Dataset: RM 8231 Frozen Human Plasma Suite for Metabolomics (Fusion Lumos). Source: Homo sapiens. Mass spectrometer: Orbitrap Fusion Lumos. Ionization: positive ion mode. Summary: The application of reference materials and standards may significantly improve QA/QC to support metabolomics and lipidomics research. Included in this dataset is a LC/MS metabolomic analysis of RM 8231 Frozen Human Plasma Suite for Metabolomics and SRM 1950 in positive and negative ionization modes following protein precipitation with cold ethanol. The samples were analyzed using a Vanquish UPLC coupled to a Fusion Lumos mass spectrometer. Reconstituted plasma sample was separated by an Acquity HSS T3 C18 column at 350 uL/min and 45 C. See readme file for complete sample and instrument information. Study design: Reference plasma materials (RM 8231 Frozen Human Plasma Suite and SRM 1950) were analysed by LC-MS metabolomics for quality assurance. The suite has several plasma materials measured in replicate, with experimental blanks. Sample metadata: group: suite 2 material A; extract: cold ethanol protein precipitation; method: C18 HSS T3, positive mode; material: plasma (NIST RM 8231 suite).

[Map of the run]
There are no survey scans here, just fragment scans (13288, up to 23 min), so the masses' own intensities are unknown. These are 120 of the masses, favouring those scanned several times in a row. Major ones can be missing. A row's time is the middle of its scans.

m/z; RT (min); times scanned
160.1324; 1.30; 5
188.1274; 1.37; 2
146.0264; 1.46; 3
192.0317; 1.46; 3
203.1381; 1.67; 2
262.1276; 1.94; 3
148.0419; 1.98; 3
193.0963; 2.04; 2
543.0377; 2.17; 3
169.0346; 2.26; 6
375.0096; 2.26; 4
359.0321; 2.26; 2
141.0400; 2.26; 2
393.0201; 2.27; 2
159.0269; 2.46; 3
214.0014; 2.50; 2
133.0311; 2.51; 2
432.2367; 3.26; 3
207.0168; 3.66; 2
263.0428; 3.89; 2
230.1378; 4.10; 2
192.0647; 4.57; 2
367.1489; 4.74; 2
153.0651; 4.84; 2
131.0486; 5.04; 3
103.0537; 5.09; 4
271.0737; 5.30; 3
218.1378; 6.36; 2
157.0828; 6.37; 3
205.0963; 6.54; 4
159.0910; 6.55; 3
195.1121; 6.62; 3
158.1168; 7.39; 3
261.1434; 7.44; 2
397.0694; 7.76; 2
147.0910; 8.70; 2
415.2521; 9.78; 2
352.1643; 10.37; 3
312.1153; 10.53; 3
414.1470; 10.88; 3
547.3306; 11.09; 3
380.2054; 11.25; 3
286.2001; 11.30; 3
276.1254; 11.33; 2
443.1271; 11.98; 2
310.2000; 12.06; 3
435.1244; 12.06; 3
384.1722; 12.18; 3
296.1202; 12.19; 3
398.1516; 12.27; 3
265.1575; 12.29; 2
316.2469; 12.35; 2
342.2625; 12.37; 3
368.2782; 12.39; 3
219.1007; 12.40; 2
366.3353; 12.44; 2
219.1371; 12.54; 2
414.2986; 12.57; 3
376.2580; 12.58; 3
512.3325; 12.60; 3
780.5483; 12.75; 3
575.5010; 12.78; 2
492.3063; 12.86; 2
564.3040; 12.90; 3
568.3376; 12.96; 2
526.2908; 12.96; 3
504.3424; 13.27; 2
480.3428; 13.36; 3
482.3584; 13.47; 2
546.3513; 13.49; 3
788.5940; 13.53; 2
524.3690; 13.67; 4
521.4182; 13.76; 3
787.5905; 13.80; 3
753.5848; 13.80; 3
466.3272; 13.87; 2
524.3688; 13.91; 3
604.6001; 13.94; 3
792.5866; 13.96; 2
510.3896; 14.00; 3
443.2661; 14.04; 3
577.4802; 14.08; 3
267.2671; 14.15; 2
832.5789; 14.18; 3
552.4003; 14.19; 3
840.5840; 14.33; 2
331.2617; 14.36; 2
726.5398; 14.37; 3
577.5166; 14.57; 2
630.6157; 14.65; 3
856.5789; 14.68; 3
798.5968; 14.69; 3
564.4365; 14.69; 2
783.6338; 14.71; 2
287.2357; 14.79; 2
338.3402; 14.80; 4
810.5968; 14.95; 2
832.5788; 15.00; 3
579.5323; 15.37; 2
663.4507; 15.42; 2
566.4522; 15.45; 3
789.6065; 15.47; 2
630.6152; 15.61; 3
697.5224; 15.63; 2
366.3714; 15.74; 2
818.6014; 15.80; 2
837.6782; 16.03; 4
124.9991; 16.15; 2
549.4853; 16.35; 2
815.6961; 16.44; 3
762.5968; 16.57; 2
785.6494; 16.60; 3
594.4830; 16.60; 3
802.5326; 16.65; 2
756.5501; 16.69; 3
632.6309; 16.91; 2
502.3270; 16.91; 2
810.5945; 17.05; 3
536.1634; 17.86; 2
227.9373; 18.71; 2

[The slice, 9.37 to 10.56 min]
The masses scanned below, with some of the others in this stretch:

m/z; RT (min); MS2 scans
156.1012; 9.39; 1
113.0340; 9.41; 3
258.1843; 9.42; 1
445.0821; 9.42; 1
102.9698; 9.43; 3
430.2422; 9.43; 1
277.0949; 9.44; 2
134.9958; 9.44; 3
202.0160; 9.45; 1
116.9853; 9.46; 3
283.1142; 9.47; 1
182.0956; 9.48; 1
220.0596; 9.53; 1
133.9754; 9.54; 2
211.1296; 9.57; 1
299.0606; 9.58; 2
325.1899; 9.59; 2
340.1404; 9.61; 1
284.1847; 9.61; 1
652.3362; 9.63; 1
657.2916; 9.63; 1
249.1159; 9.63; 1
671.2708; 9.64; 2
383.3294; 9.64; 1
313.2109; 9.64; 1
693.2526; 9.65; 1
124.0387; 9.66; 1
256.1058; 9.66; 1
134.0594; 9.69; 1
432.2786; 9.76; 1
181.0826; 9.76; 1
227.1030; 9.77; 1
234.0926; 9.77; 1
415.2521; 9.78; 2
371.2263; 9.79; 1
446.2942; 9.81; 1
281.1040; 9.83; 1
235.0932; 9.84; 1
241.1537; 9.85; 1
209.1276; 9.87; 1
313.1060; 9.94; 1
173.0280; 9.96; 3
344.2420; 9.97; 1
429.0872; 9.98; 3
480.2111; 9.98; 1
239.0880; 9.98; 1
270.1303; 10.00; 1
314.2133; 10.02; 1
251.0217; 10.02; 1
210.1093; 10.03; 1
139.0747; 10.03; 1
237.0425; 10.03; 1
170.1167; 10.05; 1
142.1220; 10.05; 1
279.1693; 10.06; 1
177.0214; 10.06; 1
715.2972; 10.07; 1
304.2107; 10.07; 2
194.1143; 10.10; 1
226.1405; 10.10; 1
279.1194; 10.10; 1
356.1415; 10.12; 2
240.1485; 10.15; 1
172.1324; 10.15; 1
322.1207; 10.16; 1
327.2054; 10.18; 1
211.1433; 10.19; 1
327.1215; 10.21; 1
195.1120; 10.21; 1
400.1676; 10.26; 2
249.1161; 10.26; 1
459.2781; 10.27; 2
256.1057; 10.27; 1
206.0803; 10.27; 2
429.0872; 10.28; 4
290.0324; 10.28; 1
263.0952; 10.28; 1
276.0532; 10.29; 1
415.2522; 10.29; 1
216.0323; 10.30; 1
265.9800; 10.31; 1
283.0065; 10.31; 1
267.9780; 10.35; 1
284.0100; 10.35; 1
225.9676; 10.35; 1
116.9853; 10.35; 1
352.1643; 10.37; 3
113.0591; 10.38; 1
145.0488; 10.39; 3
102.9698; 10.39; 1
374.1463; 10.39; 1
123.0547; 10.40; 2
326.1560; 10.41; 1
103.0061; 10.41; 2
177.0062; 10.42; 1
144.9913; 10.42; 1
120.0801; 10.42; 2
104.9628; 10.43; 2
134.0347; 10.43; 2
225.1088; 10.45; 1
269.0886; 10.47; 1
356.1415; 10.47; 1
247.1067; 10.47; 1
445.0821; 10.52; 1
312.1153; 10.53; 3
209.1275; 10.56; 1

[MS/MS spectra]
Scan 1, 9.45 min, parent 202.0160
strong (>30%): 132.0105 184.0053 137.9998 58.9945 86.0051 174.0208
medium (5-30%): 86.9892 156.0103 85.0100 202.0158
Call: Composition C7H8NO4S+; not identified further.
Assigned peaks:
  58.9945 C2H3S+ loss of C5H5NO4
  85.0100 C4H5S+ loss of C3H3NO4
  86.0051 C3H4NS+ loss of C4H4O4
  86.9892 C3H3OS+ loss of C4H5NO3
  132.0105 C4H6NO2S+ loss of C3H2O2
  137.9998 C6H4NOS+ loss of CH2O2 + H2O
  156.0103 C6H6NO2S+ loss of CH2O2
  174.0208 C6H8NO3S+ loss of CO
  184.0053 C7H6NO3S+ loss of H2O
  202.0158 C7H8NO4S+ (precursor)

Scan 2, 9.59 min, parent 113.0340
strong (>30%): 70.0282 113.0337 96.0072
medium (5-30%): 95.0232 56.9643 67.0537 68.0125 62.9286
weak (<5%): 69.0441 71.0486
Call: [M+H]+ of C4H4N2O2; best candidate, uncertain: Uracil, O=c1cc[nH]c(=O)[nH]1.
Assigned peaks:
  68.0125 C3H2NO+ loss of CH3NO
  70.0282 C3H4NO+ loss of HNCO
  95.0232 C4H3N2O+ loss of H2O
  96.0072 C4H2NO2+ loss of NH3
  113.0337 C4H5N2O2+ (precursor)
Ranked candidates for C4H4N2O2 [M+H]+:
  Uracil, O=c1cc[nH]c(=O)[nH]1 61%
  none of these 39%

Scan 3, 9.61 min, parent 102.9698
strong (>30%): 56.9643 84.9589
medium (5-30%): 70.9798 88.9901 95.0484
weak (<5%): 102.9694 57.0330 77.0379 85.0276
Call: Probably not a sample metabolite as such: calcium adduct ion, CaCH3O3+.

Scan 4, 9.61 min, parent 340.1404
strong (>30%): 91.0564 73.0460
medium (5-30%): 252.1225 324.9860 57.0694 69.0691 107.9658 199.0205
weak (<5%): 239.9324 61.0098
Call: Fragments with one fitting formula: 69.0691 C5H9+, 57.0694 C4H9+. No confident formula. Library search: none.

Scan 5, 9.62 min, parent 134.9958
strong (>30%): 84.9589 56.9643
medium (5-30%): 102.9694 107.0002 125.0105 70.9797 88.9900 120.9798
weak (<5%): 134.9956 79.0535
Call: Probably not a sample metabolite as such: calcium adduct ion, CaC2H7O4+.

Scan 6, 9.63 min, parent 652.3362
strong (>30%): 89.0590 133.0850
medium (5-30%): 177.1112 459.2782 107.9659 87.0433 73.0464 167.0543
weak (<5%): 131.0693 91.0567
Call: Ion C26H54NO17+, likely [M+NH4]+ of C26H50O17; structure open. Likely class: Organooxygen compounds.
Assigned peaks:
  87.0433 C4H7O2+
  89.0590 C4H9O2+
  131.0693 C6H11O3+
  133.0850 C6H13O3+
  167.0543 C5H11O6+
  177.1112 C8H17O4+
  459.2782 C20H43O11+ loss of C6H11NO6
Ranked candidates for C26H50O17 [M+NH4]+:
  O=C(O)C1OC(OCCOCCOCCOCCOCCOCCOCCOCCOCCOCCO)C(O)C(O)C1O (in silico) 15%
  none of these 85%

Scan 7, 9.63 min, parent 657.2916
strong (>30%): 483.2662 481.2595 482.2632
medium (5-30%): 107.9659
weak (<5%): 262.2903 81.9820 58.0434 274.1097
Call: Comes out with scan 6, and the two masses fit one molecule, C26H50O17, as [M+NH4]+ there and [M+Na]+ here. So this ion is probably C26H50NaO17+.

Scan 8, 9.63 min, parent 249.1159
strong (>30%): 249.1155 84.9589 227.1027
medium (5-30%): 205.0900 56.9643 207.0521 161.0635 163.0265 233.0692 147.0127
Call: No confident formula. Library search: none.

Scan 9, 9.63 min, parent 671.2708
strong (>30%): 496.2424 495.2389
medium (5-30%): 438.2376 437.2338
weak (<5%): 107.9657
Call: Composition C26H48NaO18+; not identified further. This ion alone may not settle the call. Much of the strong signal is not assigned to this ion.

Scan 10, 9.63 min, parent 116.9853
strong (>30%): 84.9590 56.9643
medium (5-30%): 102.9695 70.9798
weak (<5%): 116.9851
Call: Likely inorganic or metal-containing ion.

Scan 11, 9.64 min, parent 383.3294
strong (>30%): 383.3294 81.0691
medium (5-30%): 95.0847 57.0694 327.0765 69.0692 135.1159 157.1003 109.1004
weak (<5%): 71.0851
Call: [M+H]+ of C27H42O; a weak lead is 3,5-cholestadien-7-one, CC(C)CCCC(C)C1CCC2C3C(=O)C=C4C=CCCC4(C)C3CCC12C or something close to it. Likely class: Steroids and steroid derivatives.
Assigned peaks:
  57.0694 C4H9+
  69.0692 C5H9+
  71.0851 C5H11+
  81.0691 C6H9+
  95.0847 C7H11+
  109.1004 C8H13+
  135.1159 C10H15+
  157.1003 C12H13+
  383.3294 C27H43O+ (precursor)
Ranked candidates for C27H42O [M+H]+:
  3,5-cholestadien-7-one, CC(C)CCCC(C)C1CCC2C3C(=O)C=C4C=CCCC4(C)C3CCC12C 41%
  CC(C)CCCC(C)C1CCC2C3=CC=C4CC(=O)CCC4(C)C3CCC21C 20%
  CC(C)CCCC(C)C1CCC2C3=CC(=O)C4CC=CCC4(C)C3CCC21C 6%
  none of these 33%

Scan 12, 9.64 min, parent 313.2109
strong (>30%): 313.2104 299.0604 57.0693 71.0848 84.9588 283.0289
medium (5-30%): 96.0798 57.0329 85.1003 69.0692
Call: Fragments with one fitting formula: 96.0798 C6H10N+, 85.1003 C6H13+, 71.0848 C5H11+, 69.0692 C5H9+, 57.0693 C4H9+, 57.0329 C3H5O+. No confident formula. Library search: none.

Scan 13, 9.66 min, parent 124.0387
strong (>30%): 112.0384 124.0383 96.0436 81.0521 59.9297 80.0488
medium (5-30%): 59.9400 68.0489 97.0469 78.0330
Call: Ion C6H6NO2+, likely [M+H]+ of C6H5NO2; structure open.
Assigned peaks:
  68.0489 C4H6N+ loss of C2O2
  78.0330 C5H4N+ loss of CH2O2
  80.0488 C5H6N+ loss of CO2
  96.0436 C5H6NO+ loss of CO
  124.0383 C6H6NO2+ (precursor)
Ranked candidates for C6H5NO2 [M+H]+:
  nicotinic acid, O=C(O)c1cccnc1 22%
  5-hydroxypyridine-2-carbaldehyde, O=Cc1ccc(O)cn1 11%
  none of these 67%

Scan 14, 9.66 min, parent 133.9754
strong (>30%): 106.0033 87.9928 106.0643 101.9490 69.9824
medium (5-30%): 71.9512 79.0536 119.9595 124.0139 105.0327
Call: Losses from the precursor: CH4O to 101.9490. No confident formula. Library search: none.

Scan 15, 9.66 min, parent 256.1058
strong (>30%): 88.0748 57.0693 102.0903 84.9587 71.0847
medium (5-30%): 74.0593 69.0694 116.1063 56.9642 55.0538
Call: Fragments with one fitting formula: 116.1063 C6H14NO+, 102.0903 C5H12NO+, 88.0748 C4H10NO+, 74.0593 C3H8NO+, 71.0847 C5H11+, 69.0694 C5H9+, 57.0693 C4H9+, 55.0538 C4H7+. No confident formula. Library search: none.

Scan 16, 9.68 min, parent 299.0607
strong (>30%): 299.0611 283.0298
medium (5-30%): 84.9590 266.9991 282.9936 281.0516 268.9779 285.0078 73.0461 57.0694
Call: Fragments with one fitting formula: 57.0694 C4H9+. No confident formula. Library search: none.

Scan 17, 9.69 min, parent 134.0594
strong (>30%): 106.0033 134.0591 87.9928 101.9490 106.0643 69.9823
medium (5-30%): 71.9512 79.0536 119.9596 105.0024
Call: Composition C8H8NO+; not identified further. This ion alone may not settle the call. Much of the strong signal is not assigned to this ion.

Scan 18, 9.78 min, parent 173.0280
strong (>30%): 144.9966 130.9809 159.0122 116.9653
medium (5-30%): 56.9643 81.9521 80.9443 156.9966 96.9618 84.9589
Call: Likely inorganic or metal-containing ion. A better scan would help confirm this.

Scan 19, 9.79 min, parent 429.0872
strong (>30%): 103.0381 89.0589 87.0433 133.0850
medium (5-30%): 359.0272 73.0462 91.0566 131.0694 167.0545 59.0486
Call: Likely siloxane background ion. A better scan would help confirm this.

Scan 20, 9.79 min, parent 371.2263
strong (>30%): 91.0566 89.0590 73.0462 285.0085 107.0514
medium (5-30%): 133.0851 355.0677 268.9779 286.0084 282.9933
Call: Likely siloxane background ion.

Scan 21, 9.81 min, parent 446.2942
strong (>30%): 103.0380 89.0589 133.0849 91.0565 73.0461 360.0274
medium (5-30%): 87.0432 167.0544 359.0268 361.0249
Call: Ion C19H44NO10+, likely [M+NH4]+ of C19H40O10; structure open. Likely class: Organooxygen compounds.
Assigned peaks:
  87.0432 C4H7O2+
  89.0589 C4H9O2+
  103.0380 C4H7O3+
  133.0849 C6H13O3+
  167.0544 C5H11O6+

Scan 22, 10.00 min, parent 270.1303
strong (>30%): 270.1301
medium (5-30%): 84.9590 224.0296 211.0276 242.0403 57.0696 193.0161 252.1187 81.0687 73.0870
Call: Losses from the precursor: H2O to 252.1187. Fragments with one fitting formula: 57.0696 C4H9+. No confident formula. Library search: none.

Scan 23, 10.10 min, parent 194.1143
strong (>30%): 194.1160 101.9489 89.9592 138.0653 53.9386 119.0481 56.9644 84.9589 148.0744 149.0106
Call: Composition C9H17NNaO2+; not identified further. This ion alone may not settle the call.

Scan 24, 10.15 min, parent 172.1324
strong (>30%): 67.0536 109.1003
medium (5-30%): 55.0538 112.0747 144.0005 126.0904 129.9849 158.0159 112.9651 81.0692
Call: Composition C9H18NO2+; not identified further.
Assigned peaks:
  55.0538 C4H7+ loss of C5H11NO2
  67.0536 C5H7+ loss of C4H11NO2
  81.0692 C6H9+ loss of C3H9NO2
  109.1003 C8H13+ loss of CH5NO2
  112.0747 C6H10NO+ loss of C3H8O
  126.0904 C7H12NO+ loss of C2H6O

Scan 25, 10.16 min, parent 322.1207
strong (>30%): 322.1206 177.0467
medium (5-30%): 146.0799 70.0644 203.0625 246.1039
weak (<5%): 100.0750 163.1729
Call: Ion C15H20N3O3S+, likely [M+H]+ of C15H19N3O3S; structure open. Likely class: Diazinanes.
Assigned peaks:
  70.0644 C4H8N+
  100.0750 C5H10NO+
  146.0799 C6H12NO3+ loss of C9H8N2S
  177.0467 C9H9N2S+ loss of C6H11NO3
  203.0625 C11H11N2S+ loss of C4H9NO3
  246.1039 C13H16N3S+ loss of C2H4O3
  322.1206 C15H20N3O3S+ (precursor)
Ranked candidates for C15H19N3O3S [M+H]+:
  O=C(O)COCCN1CCN(c2nsc3ccccc23)CC1 (in silico) 23%
  none of these 77%

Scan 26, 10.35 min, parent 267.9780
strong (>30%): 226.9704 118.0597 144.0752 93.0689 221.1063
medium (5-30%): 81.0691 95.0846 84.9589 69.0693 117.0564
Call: No confident formula. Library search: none.

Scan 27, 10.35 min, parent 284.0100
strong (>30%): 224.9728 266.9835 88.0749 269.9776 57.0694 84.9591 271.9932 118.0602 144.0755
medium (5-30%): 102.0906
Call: Composition C11H12BrN2O2+; not identified further. The selected precursor is its M+1 isotope peak.

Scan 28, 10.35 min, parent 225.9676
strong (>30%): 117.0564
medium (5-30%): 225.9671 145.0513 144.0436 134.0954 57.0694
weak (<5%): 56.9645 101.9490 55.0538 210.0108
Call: Best ion formula, uncertain: C9H7BrNO+. The selected precursor is its M+2 isotope peak.

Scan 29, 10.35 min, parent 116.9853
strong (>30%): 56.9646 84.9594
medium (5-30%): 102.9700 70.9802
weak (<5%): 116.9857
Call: Likely inorganic or metal-containing ion.

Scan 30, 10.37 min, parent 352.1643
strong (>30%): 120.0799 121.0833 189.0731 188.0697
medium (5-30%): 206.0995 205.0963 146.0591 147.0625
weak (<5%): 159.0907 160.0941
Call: Likely H-phe-trp-oh, NC(Cc1ccccc1)C(=O)NC(Cc1c[nH]c2ccccc12)C(=O)O or a close isomer (C20H21N3O3, [M+H]+). Likely class: Carboxylic acids and derivatives.
Assigned peaks:
  120.0799 C8H10N+
  146.0591 C9H8NO+
  188.0697 C11H10NO2+ loss of C9H12N2O
  205.0963 C11H13N2O2+ loss of C9H9NO

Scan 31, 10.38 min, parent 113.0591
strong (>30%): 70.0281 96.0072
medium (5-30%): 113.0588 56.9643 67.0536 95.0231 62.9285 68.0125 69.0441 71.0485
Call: Ion C6H9O2+, likely [M+H]+ of C6H8O2; structure open. Much of the strong signal is not assigned to this ion.

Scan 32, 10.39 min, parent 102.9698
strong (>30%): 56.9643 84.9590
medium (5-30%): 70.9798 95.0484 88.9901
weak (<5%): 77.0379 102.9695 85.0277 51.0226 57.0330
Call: Probably not a sample metabolite as such: calcium adduct ion, CaCH3O3+.

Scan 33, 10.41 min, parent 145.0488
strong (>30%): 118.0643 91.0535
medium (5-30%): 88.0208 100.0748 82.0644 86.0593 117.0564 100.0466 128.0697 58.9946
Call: Best ion formula, uncertain: C6H9O4+. Possibly formed in the source. Much of the strong signal is not assigned to this ion.

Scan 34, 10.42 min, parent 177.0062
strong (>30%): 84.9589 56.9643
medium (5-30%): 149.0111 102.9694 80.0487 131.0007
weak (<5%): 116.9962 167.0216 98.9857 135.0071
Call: Probably not a sample metabolite as such: calcium adduct ion, CaC4H9O5+.

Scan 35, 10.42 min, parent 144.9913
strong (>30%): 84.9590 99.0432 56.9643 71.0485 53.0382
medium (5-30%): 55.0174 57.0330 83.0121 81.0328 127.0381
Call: Fragments with one fitting formula: 83.0121 C4H3O2+. No confident formula. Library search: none.

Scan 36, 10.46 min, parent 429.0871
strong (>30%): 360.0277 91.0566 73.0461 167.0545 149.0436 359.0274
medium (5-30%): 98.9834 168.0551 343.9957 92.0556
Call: Likely siloxane background ion. A better scan would help confirm this.

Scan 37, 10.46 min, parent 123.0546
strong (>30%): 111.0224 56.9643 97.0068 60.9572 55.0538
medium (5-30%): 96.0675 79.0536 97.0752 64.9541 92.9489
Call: Composition C6H7N2O+; not identified further. A better scan would help confirm this. Much of the strong signal is not assigned to this ion.

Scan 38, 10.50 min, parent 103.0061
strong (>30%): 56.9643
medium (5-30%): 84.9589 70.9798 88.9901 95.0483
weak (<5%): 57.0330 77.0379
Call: Likely inorganic or metal-containing ion.

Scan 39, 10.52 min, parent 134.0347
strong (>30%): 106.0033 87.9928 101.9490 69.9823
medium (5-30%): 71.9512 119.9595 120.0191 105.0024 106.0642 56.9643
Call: Losses from the precursor: C2H4 to 106.0033, C2H6O to 87.9928. No confident formula. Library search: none.

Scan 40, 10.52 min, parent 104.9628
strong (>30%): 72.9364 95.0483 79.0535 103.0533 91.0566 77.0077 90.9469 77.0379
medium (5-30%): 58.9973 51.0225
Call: Losses from the precursor: CH4O to 72.9364. No confident formula. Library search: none.

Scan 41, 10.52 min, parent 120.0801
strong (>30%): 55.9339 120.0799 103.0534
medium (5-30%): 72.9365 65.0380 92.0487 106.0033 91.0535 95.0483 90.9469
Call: Composition C8H10N+; not identified further.

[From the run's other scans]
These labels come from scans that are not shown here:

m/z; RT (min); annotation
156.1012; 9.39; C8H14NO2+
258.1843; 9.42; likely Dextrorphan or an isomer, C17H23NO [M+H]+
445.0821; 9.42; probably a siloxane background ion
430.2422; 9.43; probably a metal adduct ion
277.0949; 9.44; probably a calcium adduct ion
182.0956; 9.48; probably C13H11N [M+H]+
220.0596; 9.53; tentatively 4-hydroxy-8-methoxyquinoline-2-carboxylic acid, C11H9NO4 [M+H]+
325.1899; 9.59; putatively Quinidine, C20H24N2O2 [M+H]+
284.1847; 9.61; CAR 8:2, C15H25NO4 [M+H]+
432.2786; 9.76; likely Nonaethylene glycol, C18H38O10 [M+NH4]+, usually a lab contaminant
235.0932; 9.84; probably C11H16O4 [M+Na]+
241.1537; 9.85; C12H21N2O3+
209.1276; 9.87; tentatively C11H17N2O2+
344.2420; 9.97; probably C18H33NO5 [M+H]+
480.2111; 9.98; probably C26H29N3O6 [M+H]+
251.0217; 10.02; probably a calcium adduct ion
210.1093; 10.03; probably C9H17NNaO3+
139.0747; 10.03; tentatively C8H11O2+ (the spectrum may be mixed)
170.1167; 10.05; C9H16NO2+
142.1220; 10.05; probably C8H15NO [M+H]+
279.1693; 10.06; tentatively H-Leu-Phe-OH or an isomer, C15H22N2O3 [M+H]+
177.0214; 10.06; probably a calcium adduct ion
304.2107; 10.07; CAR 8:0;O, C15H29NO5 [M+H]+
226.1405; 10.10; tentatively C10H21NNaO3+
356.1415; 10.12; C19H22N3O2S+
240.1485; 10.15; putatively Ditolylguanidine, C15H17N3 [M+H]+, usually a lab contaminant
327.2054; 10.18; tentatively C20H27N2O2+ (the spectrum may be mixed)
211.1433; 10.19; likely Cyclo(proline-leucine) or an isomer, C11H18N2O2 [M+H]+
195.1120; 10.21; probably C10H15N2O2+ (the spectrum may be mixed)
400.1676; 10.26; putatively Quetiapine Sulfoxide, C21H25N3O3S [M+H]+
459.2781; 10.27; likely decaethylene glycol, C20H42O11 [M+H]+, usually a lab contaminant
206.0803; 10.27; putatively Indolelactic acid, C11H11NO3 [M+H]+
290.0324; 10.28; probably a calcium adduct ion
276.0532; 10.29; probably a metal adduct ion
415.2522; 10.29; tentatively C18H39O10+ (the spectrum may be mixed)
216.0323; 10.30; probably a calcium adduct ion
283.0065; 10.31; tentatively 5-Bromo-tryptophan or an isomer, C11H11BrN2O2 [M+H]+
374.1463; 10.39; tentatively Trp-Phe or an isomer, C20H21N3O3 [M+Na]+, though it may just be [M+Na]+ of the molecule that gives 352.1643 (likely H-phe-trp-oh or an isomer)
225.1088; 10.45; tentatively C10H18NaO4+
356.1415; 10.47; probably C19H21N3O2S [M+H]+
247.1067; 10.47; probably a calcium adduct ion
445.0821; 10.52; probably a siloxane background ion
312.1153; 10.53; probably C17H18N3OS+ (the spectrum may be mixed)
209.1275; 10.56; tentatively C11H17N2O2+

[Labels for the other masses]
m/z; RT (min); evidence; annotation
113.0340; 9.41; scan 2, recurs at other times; tentatively Uracil, C4H4N2O2 [M+H]+ (perhaps background, or a peak's tail)
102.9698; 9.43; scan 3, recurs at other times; probably a calcium adduct ion (perhaps background, or a peak's tail)
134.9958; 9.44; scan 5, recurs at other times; probably a calcium adduct ion (perhaps background, or a peak's tail)
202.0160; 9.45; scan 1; C7H8NO4S+
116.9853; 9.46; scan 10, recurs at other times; probably an inorganic or metal-containing ion (perhaps background, or a peak's tail)
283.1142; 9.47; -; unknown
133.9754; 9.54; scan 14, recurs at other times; unknown (perhaps background, or a peak's tail)
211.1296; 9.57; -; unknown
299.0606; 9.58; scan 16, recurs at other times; unknown (perhaps background, or a peak's tail)
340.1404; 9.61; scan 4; unknown
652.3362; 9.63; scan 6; probably C26H50O17 [M+NH4]+
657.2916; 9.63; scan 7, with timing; probably [M+Na]+ of the molecule that gives 652.3362 (C26H50O17)
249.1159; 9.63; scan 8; unknown
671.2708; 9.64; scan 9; probably C26H48NaO18+ (the spectrum may be mixed)
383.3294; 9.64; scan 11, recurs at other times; tentatively 3,5-cholestadien-7-one or an isomer, C27H42O [M+H]+ (perhaps background, or a peak's tail)
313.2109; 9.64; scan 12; unknown
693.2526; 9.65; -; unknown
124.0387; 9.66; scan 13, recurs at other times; probably C6H5NO2 [M+H]+ (perhaps background, or a peak's tail)
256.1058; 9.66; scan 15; unknown
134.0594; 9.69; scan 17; probably C8H8NO+ (the spectrum may be mixed)
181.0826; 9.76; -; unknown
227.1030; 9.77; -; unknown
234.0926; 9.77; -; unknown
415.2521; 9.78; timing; probably [M+H]+ of the molecule that gives 432.2786 (likely Nonaethylene glycol), usually a lab contaminant
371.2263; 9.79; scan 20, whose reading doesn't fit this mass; unknown
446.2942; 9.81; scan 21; probably C19H40O10 [M+NH4]+
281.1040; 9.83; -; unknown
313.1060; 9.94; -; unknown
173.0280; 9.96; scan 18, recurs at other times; probably an inorganic or metal-containing ion (perhaps background, or a peak's tail)
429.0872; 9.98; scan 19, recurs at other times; probably a siloxane background ion (perhaps background, or a peak's tail)
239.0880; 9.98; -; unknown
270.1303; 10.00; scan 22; unknown
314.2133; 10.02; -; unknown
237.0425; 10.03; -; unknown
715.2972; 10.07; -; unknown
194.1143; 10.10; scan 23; probably C9H17NNaO2+
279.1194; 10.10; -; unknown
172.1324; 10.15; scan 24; C9H18NO2+
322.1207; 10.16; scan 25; probably C15H19N3O3S [M+H]+
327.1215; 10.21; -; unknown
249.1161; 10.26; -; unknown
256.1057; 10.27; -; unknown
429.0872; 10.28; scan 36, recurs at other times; probably a siloxane background ion (perhaps background, or a peak's tail)
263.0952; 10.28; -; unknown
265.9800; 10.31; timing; probably [M+H-NH3]+ of the molecule that gives 283.0065 (tentatively 5-Bromo-tryptophan or an isomer)
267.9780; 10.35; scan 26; unknown
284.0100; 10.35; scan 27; perhaps an isotope peak of C11H12BrN2O2+
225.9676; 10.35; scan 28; perhaps an isotope peak of C9H7BrNO+
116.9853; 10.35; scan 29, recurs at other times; probably an inorganic or metal-containing ion (perhaps background, or a peak's tail)
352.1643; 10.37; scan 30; likely H-phe-trp-oh or an isomer, C20H21N3O3 [M+H]+
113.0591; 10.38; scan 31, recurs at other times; probably C6H8O2 [M+H]+ (the spectrum may be mixed) (perhaps background, or a peak's tail)
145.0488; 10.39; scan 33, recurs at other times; tentatively C6H9O4+ (the spectrum may be mixed) (perhaps background, or a peak's tail)
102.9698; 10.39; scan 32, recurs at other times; probably a calcium adduct ion (perhaps background, or a peak's tail)
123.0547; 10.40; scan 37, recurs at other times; probably C6H7N2O+ (the spectrum may be mixed) (perhaps background, or a peak's tail)
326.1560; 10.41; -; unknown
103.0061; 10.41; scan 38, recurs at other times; probably an inorganic or metal-containing ion (perhaps background, or a peak's tail)
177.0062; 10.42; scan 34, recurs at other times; probably a calcium adduct ion (perhaps background, or a peak's tail)
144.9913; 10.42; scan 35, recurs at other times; unknown (perhaps background, or a peak's tail)
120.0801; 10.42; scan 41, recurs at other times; probably C8H10N+ (perhaps background, or a peak's tail)
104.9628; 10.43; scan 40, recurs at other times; unknown (perhaps background, or a peak's tail)
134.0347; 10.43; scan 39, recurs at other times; unknown (perhaps background, or a peak's tail)
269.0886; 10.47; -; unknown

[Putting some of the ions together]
- At 9.63 min, 2 masses probably come from one molecule, C26H50O17: 652.3362 [M+NH4]+ and 657.2916 [M+Na]+.
- At 9.76 min, 2 masses probably come from one molecule, likely Nonaethylene glycol (C18H38O10), usually a lab contaminant: 432.2786 [M+NH4]+ and 415.2521 [M+H]+.
- At 10.31 min, 2 masses probably come from one molecule, tentatively 5-Bromo-tryptophan or an isomer (C11H11BrN2O2): 283.0065 [M+H]+ and 265.9800 [M+H-NH3]+.